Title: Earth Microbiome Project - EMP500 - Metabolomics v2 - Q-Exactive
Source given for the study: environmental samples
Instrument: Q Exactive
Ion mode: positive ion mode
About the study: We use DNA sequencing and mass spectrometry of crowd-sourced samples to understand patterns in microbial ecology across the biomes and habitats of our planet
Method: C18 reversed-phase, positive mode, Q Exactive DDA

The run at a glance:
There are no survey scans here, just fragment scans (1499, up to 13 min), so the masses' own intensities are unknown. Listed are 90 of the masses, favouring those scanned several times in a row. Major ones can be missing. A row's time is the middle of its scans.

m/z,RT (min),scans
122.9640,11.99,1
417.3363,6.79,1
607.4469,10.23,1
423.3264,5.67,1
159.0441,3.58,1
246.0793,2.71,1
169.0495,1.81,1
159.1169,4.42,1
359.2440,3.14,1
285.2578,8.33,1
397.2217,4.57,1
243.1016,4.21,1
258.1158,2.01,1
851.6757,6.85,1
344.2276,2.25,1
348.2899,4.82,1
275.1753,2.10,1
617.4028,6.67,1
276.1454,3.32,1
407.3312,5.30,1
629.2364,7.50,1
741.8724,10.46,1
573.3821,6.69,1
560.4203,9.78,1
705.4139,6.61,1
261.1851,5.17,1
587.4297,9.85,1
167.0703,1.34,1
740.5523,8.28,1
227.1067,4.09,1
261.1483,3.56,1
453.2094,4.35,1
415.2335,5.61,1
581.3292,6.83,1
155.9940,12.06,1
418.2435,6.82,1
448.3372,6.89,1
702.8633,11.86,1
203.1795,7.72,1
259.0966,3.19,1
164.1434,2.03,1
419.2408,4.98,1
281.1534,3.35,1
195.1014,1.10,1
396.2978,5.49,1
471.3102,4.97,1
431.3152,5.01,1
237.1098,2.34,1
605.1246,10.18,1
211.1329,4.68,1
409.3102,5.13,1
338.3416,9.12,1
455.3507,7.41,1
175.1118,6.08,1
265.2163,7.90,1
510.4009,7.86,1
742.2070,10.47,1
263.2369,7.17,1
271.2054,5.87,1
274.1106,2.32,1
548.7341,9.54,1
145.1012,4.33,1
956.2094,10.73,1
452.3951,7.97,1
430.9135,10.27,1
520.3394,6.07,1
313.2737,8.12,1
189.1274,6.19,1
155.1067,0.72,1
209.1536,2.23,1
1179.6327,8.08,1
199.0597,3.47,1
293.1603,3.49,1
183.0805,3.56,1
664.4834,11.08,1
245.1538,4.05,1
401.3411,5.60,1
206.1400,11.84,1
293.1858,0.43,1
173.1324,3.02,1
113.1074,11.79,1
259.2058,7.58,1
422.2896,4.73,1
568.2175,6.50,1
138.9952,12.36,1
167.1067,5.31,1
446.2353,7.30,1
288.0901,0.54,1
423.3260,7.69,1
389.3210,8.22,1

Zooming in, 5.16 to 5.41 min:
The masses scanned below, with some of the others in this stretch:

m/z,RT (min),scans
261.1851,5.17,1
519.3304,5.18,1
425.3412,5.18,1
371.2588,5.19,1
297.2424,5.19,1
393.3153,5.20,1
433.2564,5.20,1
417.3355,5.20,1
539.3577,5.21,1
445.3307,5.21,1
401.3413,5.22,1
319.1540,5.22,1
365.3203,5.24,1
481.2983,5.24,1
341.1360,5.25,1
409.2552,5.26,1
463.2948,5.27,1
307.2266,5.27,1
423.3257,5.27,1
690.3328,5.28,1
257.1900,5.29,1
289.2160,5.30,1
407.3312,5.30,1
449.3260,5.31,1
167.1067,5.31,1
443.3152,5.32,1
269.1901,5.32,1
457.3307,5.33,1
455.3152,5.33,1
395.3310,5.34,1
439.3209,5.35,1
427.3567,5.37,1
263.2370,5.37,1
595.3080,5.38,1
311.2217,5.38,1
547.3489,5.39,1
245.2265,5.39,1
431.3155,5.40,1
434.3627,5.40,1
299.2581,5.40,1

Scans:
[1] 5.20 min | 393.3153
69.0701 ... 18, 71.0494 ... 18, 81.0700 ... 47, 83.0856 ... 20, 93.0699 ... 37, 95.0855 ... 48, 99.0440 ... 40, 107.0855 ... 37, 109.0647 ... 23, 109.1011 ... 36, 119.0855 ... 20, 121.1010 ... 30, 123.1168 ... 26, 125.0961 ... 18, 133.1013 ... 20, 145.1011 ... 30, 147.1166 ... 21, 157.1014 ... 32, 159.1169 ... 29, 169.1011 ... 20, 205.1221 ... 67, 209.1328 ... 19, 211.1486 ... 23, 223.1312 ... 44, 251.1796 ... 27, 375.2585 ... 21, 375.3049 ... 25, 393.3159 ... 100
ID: Ion formula probably C28H41O+. This scan alone may not settle the call.
Possible structures for C28H40O [M+H]+ (probability): C=C(C=CC(C)C1CCC2C3=CC=C4CCCCC4(C)C3CCC21C)C(C)C=O, p=0.07 | CC#CC#CCCC(C)C1CCC2C3CC=C4CC(O)CCC4(C)C3CCC12C, p=0.03 | CCC#CC#CCC(C)C1CCC2C3CC=C4CC(O)CCC4(C)C3CCC12C, p=0.03 | other, p=0.87
Assigned peaks: m/z 393.3159 C28H41O+ precursor | m/z 375.3049 C28H39+ | m/z 251.1796 C19H23+ | m/z 211.1486 C16H19+ | m/z 209.1328 C16H17+ | m/z 169.1011 C13H13+ | m/z 159.1169 C12H15+ | m/z 157.1014 C12H13+ | m/z 125.0961 C8H13O+ | m/z 123.1168 C9H15+ | m/z 119.0855 C9H11+ | m/z 109.1011 C8H13+ | m/z 109.0647 C7H9O+ | m/z 107.0855 C8H11+ | m/z 95.0855 C7H11+ | m/z 93.0699 C7H9+ | m/z 83.0856 C6H11+ | m/z 81.0700 C6H9+ | m/z 71.0494 C4H7O+ | m/z 69.0701 C5H9+

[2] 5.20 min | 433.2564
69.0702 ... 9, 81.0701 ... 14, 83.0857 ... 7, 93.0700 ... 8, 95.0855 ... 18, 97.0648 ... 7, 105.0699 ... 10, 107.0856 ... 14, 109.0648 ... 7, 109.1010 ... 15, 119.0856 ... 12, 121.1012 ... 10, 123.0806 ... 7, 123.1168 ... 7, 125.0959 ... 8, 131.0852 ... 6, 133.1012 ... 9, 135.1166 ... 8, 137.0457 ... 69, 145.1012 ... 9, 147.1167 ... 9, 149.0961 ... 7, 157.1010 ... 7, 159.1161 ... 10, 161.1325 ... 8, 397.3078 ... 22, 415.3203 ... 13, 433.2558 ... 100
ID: Ion formula probably C23H38NaO6+. This ion alone may not settle the call.
Assigned peaks: m/z 433.2558 C23H38NaO6+ precursor | m/z 161.1325 C12H17+ | m/z 159.1161 C12H15+ | m/z 157.1010 C12H13+ | m/z 149.0961 C10H13O+ | m/z 131.0852 C10H11+ | m/z 125.0959 C8H13O+ | m/z 123.1168 C9H15+ | m/z 123.0806 C8H11O+ | m/z 119.0856 C9H11+ | m/z 109.1010 C8H13+ | m/z 109.0648 C7H9O+ | m/z 107.0856 C8H11+ | m/z 105.0699 C8H9+ | m/z 97.0648 C6H9O+ | m/z 95.0855 C7H11+ | m/z 93.0700 C7H9+ | m/z 83.0857 C6H11+ | m/z 81.0701 C6H9+ | m/z 69.0702 C5H9+

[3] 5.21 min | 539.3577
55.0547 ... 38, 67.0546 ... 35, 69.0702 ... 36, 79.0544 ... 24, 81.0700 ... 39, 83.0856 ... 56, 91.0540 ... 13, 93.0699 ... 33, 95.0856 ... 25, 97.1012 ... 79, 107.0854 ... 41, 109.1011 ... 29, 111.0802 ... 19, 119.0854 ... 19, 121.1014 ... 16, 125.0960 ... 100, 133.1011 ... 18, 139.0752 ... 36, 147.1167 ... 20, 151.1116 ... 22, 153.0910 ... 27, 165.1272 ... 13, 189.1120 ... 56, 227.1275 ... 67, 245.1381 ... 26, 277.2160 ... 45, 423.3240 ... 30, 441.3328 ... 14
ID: Ion formula probably C30H51O8+. This scan alone may not settle the call.
Assigned peaks: m/z 277.2160 C18H29O2+ | m/z 245.1381 C12H21O5+ | m/z 227.1275 C12H19O4+ | m/z 189.1120 C9H17O4+ | m/z 165.1272 C11H17O+ | m/z 153.0910 C9H13O2+ | m/z 151.1116 C10H15O+ | m/z 139.0752 C8H11O2+ | m/z 125.0960 C8H13O+ | m/z 119.0854 C9H11+ | m/z 111.0802 C7H11O+ | m/z 109.1011 C8H13+ | m/z 107.0854 C8H11+ | m/z 97.1012 C7H13+ | m/z 95.0856 C7H11+ | m/z 93.0699 C7H9+ | m/z 91.0540 C7H7+ | m/z 83.0856 C6H11+ | m/z 81.0700 C6H9+ | m/z 79.0544 C6H7+ | m/z 69.0702 C5H9+ | m/z 67.0546 C5H7+ | m/z 55.0547 C4H7+

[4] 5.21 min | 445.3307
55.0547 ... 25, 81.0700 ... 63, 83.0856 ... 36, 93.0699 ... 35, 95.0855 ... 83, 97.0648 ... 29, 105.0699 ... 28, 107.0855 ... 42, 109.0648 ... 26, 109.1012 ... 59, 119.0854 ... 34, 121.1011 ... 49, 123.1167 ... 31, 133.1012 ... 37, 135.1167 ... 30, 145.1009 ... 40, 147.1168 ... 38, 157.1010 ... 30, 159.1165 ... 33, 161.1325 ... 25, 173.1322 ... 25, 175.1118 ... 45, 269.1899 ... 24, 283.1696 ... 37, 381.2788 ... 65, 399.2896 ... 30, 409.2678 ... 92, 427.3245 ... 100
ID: Precursor loses C2H6O to 399.2896. Low-mass fragments fit 173.1322 C13H17+, 161.1325 C12H17+, 159.1165 C12H15+, 157.1010 C12H13+, 123.1167 C9H15+, 119.0854 C9H11+, 109.1012 C8H13+, 109.0648 C7H9O+, 107.0855 C8H11+, 105.0699 C8H9+, 97.0648 C6H9O+, 95.0855 C7H11+, 93.0699 C7H9+, 83.0856 C6H11+, 81.0700 C6H9+, 55.0547 C4H7+.

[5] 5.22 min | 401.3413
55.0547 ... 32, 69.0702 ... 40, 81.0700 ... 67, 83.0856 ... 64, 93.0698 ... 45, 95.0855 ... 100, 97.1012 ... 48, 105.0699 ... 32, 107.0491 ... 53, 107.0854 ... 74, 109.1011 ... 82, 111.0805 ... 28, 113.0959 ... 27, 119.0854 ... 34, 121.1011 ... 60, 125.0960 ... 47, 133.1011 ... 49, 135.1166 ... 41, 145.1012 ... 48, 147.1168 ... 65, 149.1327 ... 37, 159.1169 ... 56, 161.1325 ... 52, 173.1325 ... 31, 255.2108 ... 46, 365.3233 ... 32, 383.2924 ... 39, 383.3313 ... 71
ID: Formula C27H44O2, ion [M+H]+. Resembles 24-oxocholesterol (LMST01010133) (C12CCC(C(C)CCC(=O)C(C)C)C1(C)CCC1C2CC=C2CC(O)CCC21C) but not peak for peak; possibly an isomer. Class: Steroids and steroid derivatives.
Assigned peaks: m/z 383.3313 C27H43O+ | m/z 255.2108 C19H27+ | m/z 173.1325 C13H17+ | m/z 161.1325 C12H17+ | m/z 159.1169 C12H15+ | m/z 149.1327 C11H17+ | m/z 119.0854 C9H11+ | m/z 109.1011 C8H13+ | m/z 107.0854 C8H11+ | m/z 105.0699 C8H9+ | m/z 95.0855 C7H11+ | m/z 93.0698 C7H9+ | m/z 81.0700 C6H9+ | m/z 69.0702 C5H9+ | m/z 55.0547 C4H7+

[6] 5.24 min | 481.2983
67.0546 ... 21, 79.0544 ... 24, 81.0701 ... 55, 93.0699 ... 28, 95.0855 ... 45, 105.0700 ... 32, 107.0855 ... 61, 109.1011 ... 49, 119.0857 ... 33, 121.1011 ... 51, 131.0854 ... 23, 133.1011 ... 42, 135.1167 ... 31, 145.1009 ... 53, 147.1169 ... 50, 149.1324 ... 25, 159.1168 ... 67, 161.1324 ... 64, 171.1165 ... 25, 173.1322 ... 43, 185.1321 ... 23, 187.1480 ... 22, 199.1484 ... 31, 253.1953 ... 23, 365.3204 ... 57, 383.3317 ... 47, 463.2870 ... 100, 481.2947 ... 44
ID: Ion formula probably C27H45O5S+. Likely class: Steroids and steroid derivatives. This scan alone may not settle the call.
Assigned peaks: m/z 481.2947 C27H45O5S+ precursor | m/z 463.2870 C27H43O4S+ | m/z 383.3317 C27H43O+ | m/z 253.1953 C19H25+ | m/z 199.1484 C15H19+ | m/z 187.1480 C14H19+ | m/z 185.1321 C14H17+ | m/z 173.1322 C13H17+ | m/z 171.1165 C13H15+ | m/z 161.1324 C12H17+ | m/z 159.1168 C12H15+ | m/z 149.1324 C11H17+ | m/z 131.0854 C10H11+ | m/z 119.0857 C9H11+ | m/z 109.1011 C8H13+ | m/z 107.0855 C8H11+ | m/z 105.0700 C8H9+ | m/z 95.0855 C7H11+ | m/z 93.0699 C7H9+ | m/z 81.0701 C6H9+ | m/z 79.0544 C6H7+ | m/z 67.0546 C5H7+

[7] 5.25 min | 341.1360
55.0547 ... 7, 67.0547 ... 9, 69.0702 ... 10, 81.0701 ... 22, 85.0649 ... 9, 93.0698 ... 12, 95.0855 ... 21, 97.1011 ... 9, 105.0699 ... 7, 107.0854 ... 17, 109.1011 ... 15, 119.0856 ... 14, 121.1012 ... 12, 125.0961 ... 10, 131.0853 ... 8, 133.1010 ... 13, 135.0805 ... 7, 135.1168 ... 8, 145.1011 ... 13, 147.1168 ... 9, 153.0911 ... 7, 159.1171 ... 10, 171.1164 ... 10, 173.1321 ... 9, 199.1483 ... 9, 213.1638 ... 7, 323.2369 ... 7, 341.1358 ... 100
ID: Ion formula probably C16H17N6O3+. This scan alone may not settle the call.
Possible structures for C16H16N6O3 [M+H]+ (probability): clathridimine, CN1C(=N)NC(=Nc2nc(Cc3ccc4c(c3)OCO4)cn2C)C1=O, p=0.16 | Cc1noc(CNc2ncc(Cc3ccc4c(c3)OCO4)c(N)n2)n1 (in silico), p=0.03 | other, p=0.81
Assigned peaks: m/z 341.1358 C16H17N6O3+ precursor | m/z 159.1171 C12H15+ | m/z 153.0911 C9H13O2+ | m/z 135.0805 C9H11O+ | m/z 131.0853 C10H11+ | m/z 125.0961 C8H13O+ | m/z 119.0856 C9H11+ | m/z 109.1011 C8H13+ | m/z 107.0854 C8H11+ | m/z 105.0699 C8H9+ | m/z 95.0855 C7H11+ | m/z 93.0698 C7H9+ | m/z 85.0649 C5H9O+ | m/z 81.0701 C6H9+ | m/z 69.0702 C5H9+ | m/z 67.0547 C5H7+ | m/z 55.0547 C4H7+

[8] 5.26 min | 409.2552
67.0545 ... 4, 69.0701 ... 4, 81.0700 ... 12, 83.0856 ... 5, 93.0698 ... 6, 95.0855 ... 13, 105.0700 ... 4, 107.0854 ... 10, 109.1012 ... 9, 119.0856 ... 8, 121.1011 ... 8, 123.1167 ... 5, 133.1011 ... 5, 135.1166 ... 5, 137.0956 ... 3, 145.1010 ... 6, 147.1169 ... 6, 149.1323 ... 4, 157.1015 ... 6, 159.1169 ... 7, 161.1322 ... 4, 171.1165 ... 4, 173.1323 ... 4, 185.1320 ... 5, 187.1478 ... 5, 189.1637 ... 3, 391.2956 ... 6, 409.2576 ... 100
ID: C21H38NaO6+ fits the precursor's mass; [M+Na]+ of C21H38O6. Structure not assigned.
Assigned peaks: m/z 409.2576 C21H38NaO6+ precursor | m/z 189.1637 C14H21+ | m/z 187.1478 C14H19+ | m/z 185.1320 C14H17+ | m/z 173.1323 C13H17+ | m/z 171.1165 C13H15+ | m/z 161.1322 C12H17+ | m/z 159.1169 C12H15+ | m/z 157.1015 C12H13+ | m/z 149.1323 C11H17+ | m/z 137.0956 C9H13O+ | m/z 123.1167 C9H15+ | m/z 119.0856 C9H11+ | m/z 109.1012 C8H13+ | m/z 107.0854 C8H11+ | m/z 105.0700 C8H9+ | m/z 95.0855 C7H11+ | m/z 93.0698 C7H9+ | m/z 83.0856 C6H11+ | m/z 81.0700 C6H9+ | m/z 69.0701 C5H9+ | m/z 67.0545 C5H7+

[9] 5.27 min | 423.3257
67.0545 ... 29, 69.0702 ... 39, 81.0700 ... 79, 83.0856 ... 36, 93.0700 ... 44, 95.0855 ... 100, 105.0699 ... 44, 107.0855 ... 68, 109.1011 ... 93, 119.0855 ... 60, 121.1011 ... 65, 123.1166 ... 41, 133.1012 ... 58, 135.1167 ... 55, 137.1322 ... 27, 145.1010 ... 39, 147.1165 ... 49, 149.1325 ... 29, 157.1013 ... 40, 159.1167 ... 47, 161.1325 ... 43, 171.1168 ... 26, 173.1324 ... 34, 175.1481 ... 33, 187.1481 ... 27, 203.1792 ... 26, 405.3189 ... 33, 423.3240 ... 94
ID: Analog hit: Trametenolic acid | CC(C)=CCCC(C(=O)O)C1CCC2(C)C3=C(CCC12C)C1(C)CCC(O)C(C)(C)C1CC3 | [M+H-H2O]+ | delta -16.0313 | -CH4. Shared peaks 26, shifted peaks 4. Ion formula C29H43O2+. The link is tentative.
Assigned peaks: m/z 423.3240 C29H43O2+ precursor | m/z 203.1792 C15H23+ | m/z 187.1481 C14H19+ | m/z 175.1481 C13H19+ | m/z 173.1324 C13H17+ | m/z 171.1168 C13H15+ | m/z 161.1325 C12H17+ | m/z 159.1167 C12H15+ | m/z 157.1013 C12H13+ | m/z 149.1325 C11H17+ | m/z 137.1322 C10H17+ | m/z 123.1166 C9H15+ | m/z 119.0855 C9H11+ | m/z 109.1011 C8H13+ | m/z 107.0855 C8H11+ | m/z 105.0699 C8H9+ | m/z 95.0855 C7H11+ | m/z 93.0700 C7H9+ | m/z 83.0856 C6H11+ | m/z 81.0700 C6H9+ | m/z 69.0702 C5H9+ | m/z 67.0545 C5H7+

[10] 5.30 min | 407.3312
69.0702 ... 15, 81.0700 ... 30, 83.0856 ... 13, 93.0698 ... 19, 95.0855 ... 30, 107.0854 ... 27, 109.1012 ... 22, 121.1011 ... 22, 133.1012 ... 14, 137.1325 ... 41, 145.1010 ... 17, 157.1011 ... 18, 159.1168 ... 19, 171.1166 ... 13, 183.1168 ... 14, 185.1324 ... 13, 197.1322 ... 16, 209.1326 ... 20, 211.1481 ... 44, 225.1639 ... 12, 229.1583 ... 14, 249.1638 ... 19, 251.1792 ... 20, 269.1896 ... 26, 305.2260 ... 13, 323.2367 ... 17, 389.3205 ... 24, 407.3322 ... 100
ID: Composition C29H43O+; not identified further. Likely class: Steroids and steroid derivatives.
Assigned peaks: m/z 407.3322 C29H43O+ precursor | m/z 389.3205 C29H41+ | m/z 323.2367 C23H31O+ | m/z 305.2260 C23H29+ | m/z 269.1896 C19H25O+ | m/z 251.1792 C19H23+ | m/z 249.1638 C19H21+ | m/z 229.1583 C16H21O+ | m/z 225.1639 C17H21+ | m/z 211.1481 C16H19+ | m/z 209.1326 C16H17+ | m/z 197.1322 C15H17+ | m/z 185.1324 C14H17+ | m/z 183.1168 C14H15+ | m/z 171.1166 C13H15+ | m/z 159.1168 C12H15+ | m/z 157.1011 C12H13+ | m/z 137.1325 C10H17+ | m/z 109.1012 C8H13+ | m/z 107.0854 C8H11+ | m/z 95.0855 C7H11+ | m/z 93.0698 C7H9+ | m/z 83.0856 C6H11+ | m/z 81.0700 C6H9+ | m/z 69.0702 C5H9+

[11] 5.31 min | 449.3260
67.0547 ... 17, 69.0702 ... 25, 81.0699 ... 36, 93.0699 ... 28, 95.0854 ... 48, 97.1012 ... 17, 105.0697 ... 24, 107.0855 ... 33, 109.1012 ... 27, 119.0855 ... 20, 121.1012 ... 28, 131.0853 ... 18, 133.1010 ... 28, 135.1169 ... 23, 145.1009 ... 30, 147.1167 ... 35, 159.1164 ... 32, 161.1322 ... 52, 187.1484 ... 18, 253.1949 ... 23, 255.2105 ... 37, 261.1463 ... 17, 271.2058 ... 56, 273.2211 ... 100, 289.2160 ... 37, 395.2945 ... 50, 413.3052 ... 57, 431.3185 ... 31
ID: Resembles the [M+H-H2O]+ spectrum of cholic acid (CC(CCC(=O)O)C1CCC2C3C(O)CC4CC(O)CCC4(C)C3CC(O)C12C, m/z 391.2843); the precursor differs by +C3H6O. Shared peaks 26, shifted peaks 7. That gives C27H45O5+. Treat the relationship as a lead only.
Assigned peaks: m/z 413.3052 C27H41O3+ | m/z 395.2945 C27H39O2+ | m/z 273.2211 C19H29O+ | m/z 271.2058 C19H27O+ | m/z 187.1484 C14H19+ | m/z 161.1322 C12H17+ | m/z 159.1164 C12H15+ | m/z 131.0853 C10H11+ | m/z 119.0855 C9H11+ | m/z 109.1012 C8H13+ | m/z 107.0855 C8H11+ | m/z 105.0697 C8H9+ | m/z 95.0854 C7H11+ | m/z 93.0699 C7H9+ | m/z 81.0699 C6H9+ | m/z 69.0702 C5H9+ | m/z 67.0547 C5H7+

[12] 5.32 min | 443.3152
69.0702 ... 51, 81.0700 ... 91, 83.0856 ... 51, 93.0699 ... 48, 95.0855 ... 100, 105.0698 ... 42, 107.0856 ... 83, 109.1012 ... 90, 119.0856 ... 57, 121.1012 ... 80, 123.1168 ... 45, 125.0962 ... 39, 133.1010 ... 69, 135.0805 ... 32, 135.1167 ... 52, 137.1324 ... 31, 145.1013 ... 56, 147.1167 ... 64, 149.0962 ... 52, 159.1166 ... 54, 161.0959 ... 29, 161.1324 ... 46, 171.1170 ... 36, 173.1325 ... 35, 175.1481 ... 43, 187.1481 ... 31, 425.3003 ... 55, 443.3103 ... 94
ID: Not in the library, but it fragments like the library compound (CC1(C(=O)O)CCC2(C)CCC3(C)C(=C2C1)CC(=O)C1C2(C)CCC(=O)C(C)(C)C2CCC13C) offset by -26.0157 = -C2H2. 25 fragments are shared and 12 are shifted. Formula C28H42O4, [M+H]+. Likely change: C2H2 fewer. Treat the relationship as a lead only.
Assigned peaks: m/z 443.3103 C28H43O4+ precursor | m/z 187.1481 C14H19+ | m/z 175.1481 C13H19+ | m/z 173.1325 C13H17+ | m/z 171.1170 C13H15+ | m/z 161.1324 C12H17+ | m/z 161.0959 C11H13O+ | m/z 159.1166 C12H15+ | m/z 149.0962 C10H13O+ | m/z 137.1324 C10H17+ | m/z 135.0805 C9H11O+ | m/z 123.1168 C9H15+ | m/z 119.0856 C9H11+ | m/z 109.1012 C8H13+ | m/z 107.0856 C8H11+ | m/z 105.0698 C8H9+ | m/z 95.0855 C7H11+ | m/z 93.0699 C7H9+ | m/z 83.0856 C6H11+ | m/z 81.0700 C6H9+ | m/z 69.0702 C5H9+

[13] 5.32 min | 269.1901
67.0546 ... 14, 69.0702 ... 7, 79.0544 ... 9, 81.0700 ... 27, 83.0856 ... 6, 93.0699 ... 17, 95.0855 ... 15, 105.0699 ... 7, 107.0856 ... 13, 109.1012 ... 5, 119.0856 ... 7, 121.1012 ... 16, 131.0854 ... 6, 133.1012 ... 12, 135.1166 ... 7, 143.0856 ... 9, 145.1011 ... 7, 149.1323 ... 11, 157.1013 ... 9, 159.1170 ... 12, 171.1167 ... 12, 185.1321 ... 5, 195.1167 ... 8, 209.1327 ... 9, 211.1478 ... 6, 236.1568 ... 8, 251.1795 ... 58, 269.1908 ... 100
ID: Composition C19H25O+; not identified further.
Assigned peaks: m/z 269.1908 C19H25O+ precursor | m/z 251.1795 C19H23+ | m/z 236.1568 C18H20+• | m/z 211.1478 C16H19+ | m/z 209.1327 C16H17+ | m/z 195.1167 C15H15+ | m/z 185.1321 C14H17+ | m/z 171.1167 C13H15+ | m/z 159.1170 C12H15+ | m/z 157.1013 C12H13+ | m/z 149.1323 C11H17+ | m/z 143.0856 C11H11+ | m/z 131.0854 C10H11+ | m/z 119.0856 C9H11+ | m/z 109.1012 C8H13+ | m/z 107.0856 C8H11+ | m/z 105.0699 C8H9+ | m/z 95.0855 C7H11+ | m/z 93.0699 C7H9+ | m/z 83.0856 C6H11+ | m/z 81.0700 C6H9+ | m/z 79.0544 C6H7+ | m/z 69.0702 C5H9+ | m/z 67.0546 C5H7+

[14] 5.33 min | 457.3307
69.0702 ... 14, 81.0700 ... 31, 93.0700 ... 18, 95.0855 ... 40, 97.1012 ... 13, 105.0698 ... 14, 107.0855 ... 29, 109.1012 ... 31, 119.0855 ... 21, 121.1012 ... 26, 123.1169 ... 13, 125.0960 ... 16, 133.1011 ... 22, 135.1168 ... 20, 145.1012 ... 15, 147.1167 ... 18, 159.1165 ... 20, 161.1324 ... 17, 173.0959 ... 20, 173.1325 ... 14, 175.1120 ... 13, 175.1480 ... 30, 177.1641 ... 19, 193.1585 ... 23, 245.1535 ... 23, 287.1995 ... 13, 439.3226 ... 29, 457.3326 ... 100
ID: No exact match. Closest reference: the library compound, CC(C(O)C=CC(C)(C)O)C1CCC2(C)C3C(=O)C=C4C(CCC(O)C4(C)C)C3(C)CCC12C ([M+H]+ 473.3625), shifted by -16.0313 (-CH4). 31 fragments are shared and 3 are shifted. Ion C29H45O4+, neutral C29H44O4. The scaffold is a hypothesis.
Assigned peaks: m/z 457.3326 C29H45O4+ precursor | m/z 193.1585 C13H21O+ | m/z 175.1480 C13H19+ | m/z 175.1120 C12H15O+ | m/z 173.1325 C13H17+ | m/z 173.0959 C12H13O+ | m/z 161.1324 C12H17+ | m/z 159.1165 C12H15+ | m/z 125.0960 C8H13O+ | m/z 123.1169 C9H15+ | m/z 119.0855 C9H11+ | m/z 109.1012 C8H13+ | m/z 107.0855 C8H11+ | m/z 105.0698 C8H9+ | m/z 95.0855 C7H11+ | m/z 93.0700 C7H9+ | m/z 81.0700 C6H9+ | m/z 69.0702 C5H9+

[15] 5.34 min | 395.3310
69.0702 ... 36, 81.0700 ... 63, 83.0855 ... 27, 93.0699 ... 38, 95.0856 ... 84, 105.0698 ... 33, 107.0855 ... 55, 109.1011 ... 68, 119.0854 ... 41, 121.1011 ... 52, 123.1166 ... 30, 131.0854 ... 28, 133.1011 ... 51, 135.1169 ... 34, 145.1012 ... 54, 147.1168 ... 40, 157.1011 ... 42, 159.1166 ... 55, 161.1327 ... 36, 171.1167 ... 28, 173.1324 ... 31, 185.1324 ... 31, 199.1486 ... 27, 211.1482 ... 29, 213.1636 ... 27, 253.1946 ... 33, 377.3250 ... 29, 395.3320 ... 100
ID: Composition C28H43O+; not identified further. Likely class: Steroids and steroid derivatives.
Assigned peaks: m/z 395.3320 C28H43O+ precursor | m/z 253.1946 C19H25+ | m/z 213.1636 C16H21+ | m/z 211.1482 C16H19+ | m/z 199.1486 C15H19+ | m/z 185.1324 C14H17+ | m/z 173.1324 C13H17+ | m/z 171.1167 C13H15+ | m/z 161.1327 C12H17+ | m/z 159.1166 C12H15+ | m/z 157.1011 C12H13+ | m/z 131.0854 C10H11+ | m/z 123.1166 C9H15+ | m/z 119.0854 C9H11+ | m/z 109.1011 C8H13+ | m/z 107.0855 C8H11+ | m/z 105.0698 C8H9+ | m/z 95.0856 C7H11+ | m/z 93.0699 C7H9+ | m/z 83.0855 C6H11+ | m/z 81.0700 C6H9+ | m/z 69.0702 C5H9+

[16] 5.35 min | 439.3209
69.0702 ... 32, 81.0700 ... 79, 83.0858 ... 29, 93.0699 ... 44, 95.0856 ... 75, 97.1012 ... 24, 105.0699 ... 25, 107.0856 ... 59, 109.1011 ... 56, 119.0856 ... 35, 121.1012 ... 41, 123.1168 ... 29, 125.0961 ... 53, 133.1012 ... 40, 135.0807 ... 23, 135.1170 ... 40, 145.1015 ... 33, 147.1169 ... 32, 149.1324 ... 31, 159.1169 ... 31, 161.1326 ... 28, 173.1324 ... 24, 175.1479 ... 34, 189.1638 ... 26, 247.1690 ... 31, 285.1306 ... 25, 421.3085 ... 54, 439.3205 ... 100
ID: Appears at about the same time as scan 14, and the two masses fit one molecule, C29H44O4, as [M+H]+ there and [M+H-H2O]+ here. The ion is then C29H43O3+.
Assigned peaks: m/z 439.3205 C29H43O3+ precursor | m/z 247.1690 C16H23O2+ | m/z 189.1638 C14H21+ | m/z 175.1479 C13H19+ | m/z 173.1324 C13H17+ | m/z 161.1326 C12H17+ | m/z 159.1169 C12H15+ | m/z 149.1324 C11H17+ | m/z 123.1168 C9H15+ | m/z 119.0856 C9H11+ | m/z 109.1011 C8H13+ | m/z 107.0856 C8H11+ | m/z 105.0699 C8H9+ | m/z 95.0856 C7H11+ | m/z 93.0699 C7H9+ | m/z 83.0858 C6H11+ | m/z 81.0700 C6H9+ | m/z 69.0702 C5H9+

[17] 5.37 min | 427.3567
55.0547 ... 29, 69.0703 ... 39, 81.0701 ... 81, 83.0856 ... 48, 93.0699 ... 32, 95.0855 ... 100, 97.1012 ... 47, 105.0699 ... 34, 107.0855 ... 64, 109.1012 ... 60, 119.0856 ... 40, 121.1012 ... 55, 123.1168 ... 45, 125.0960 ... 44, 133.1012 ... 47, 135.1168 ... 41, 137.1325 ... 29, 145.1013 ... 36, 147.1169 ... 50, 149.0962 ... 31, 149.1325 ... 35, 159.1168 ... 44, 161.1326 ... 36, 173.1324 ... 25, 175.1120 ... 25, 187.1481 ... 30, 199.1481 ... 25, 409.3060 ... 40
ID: Composition C29H47O2+; not identified further.
Assigned peaks: m/z 199.1481 C15H19+ | m/z 187.1481 C14H19+ | m/z 175.1120 C12H15O+ | m/z 173.1324 C13H17+ | m/z 161.1326 C12H17+ | m/z 159.1168 C12H15+ | m/z 149.1325 C11H17+ | m/z 149.0962 C10H13O+ | m/z 137.1325 C10H17+ | m/z 125.0960 C8H13O+ | m/z 123.1168 C9H15+ | m/z 119.0856 C9H11+ | m/z 109.1012 C8H13+ | m/z 107.0855 C8H11+ | m/z 105.0699 C8H9+ | m/z 97.1012 C7H13+ | m/z 95.0855 C7H11+ | m/z 93.0699 C7H9+ | m/z 83.0856 C6H11+ | m/z 81.0701 C6H9+ | m/z 69.0703 C5H9+ | m/z 55.0547 C4H7+

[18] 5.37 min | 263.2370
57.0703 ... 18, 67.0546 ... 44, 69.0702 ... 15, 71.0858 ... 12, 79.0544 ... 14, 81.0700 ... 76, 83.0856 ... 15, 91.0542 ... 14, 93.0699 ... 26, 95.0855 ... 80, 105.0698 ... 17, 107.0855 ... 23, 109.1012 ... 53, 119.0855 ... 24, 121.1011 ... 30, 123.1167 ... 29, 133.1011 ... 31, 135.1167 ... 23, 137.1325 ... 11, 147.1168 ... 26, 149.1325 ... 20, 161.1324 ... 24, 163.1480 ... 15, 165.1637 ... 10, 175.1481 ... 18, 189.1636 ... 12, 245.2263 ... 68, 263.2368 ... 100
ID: Composition C18H31O+; not identified further. Likely class: Fatty Acyls.
Assigned peaks: m/z 263.2368 C18H31O+ precursor | m/z 245.2263 C18H29+ | m/z 189.1636 C14H21+ | m/z 175.1481 C13H19+ | m/z 165.1637 C12H21+ | m/z 163.1480 C12H19+ | m/z 161.1324 C12H17+ | m/z 149.1325 C11H17+ | m/z 137.1325 C10H17+ | m/z 123.1167 C9H15+ | m/z 119.0855 C9H11+ | m/z 109.1012 C8H13+ | m/z 107.0855 C8H11+ | m/z 105.0698 C8H9+ | m/z 95.0855 C7H11+ | m/z 93.0699 C7H9+ | m/z 91.0542 C7H7+ | m/z 83.0856 C6H11+ | m/z 81.0700 C6H9+ | m/z 79.0544 C6H7+ | m/z 71.0858 C5H11+ | m/z 69.0702 C5H9+ | m/z 67.0546 C5H7+ | m/z 57.0703 C4H9+

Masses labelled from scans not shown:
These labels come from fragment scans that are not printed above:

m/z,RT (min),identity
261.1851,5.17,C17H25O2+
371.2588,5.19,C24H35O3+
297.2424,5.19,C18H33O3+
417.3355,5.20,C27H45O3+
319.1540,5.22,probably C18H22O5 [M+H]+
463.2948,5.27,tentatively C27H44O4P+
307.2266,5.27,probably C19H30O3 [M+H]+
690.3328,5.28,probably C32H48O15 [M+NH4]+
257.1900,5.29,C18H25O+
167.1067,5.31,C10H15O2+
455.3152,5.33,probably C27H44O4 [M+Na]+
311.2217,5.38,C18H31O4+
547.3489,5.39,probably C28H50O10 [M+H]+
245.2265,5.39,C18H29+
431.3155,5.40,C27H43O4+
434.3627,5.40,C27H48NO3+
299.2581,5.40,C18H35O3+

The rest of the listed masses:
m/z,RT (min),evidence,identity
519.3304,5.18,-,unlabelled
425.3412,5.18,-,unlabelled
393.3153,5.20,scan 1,tentatively C28H41O+
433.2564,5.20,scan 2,tentatively C23H38NaO6+
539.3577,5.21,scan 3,tentatively C30H51O8+
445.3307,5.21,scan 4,unlabelled
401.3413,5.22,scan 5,"tentatively 24-oxocholesterol (LMST01010133) or an isomer, C27H44O2 [M+H]+"
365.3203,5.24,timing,probably [M+H-2H2O]+ of the molecule that gives 401.3413 (tentatively 24-oxocholesterol (LMST01010133) or an isomer)
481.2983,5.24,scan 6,tentatively C27H45O5S+
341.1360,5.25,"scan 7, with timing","tentatively C16H17N6O3+, though it may just be [M+Na]+ of the molecule that gives 319.1540 (C18H22O5)"
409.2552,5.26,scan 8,probably C21H38O6 [M+Na]+
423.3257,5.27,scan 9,C29H43O2+
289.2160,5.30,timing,probably [M+H-H2O]+ of the molecule that gives 307.2266 (C19H30O3)
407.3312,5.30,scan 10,C29H43O+
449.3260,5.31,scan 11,C27H45O5+
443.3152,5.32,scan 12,probably C28H42O4 [M+H]+
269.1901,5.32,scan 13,C19H25O+
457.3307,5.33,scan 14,probably C29H44O4 [M+H]+
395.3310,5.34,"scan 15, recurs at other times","C28H43O+ (perhaps background, or a peak's tail)"
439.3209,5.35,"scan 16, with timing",probably [M+H-H2O]+ of the molecule that gives 457.3307 (C29H44O4)
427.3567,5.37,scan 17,C29H47O2+
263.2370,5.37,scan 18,C18H31O+
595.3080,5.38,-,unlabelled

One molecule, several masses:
- At 5.22 min, 2 masses probably come from one molecule, tentatively 24-oxocholesterol (LMST01010133) or an isomer (C27H44O2): 401.3413 [M+H]+ and 365.3203 [M+H-2H2O]+.
- At 5.27 min, 2 masses probably come from one molecule, C19H30O3: 307.2266 [M+H]+ and 289.2160 [M+H-H2O]+.
- At 5.33 min, 2 masses probably come from one molecule, C29H44O4: 457.3307 [M+H]+ and 439.3209 [M+H-H2O]+.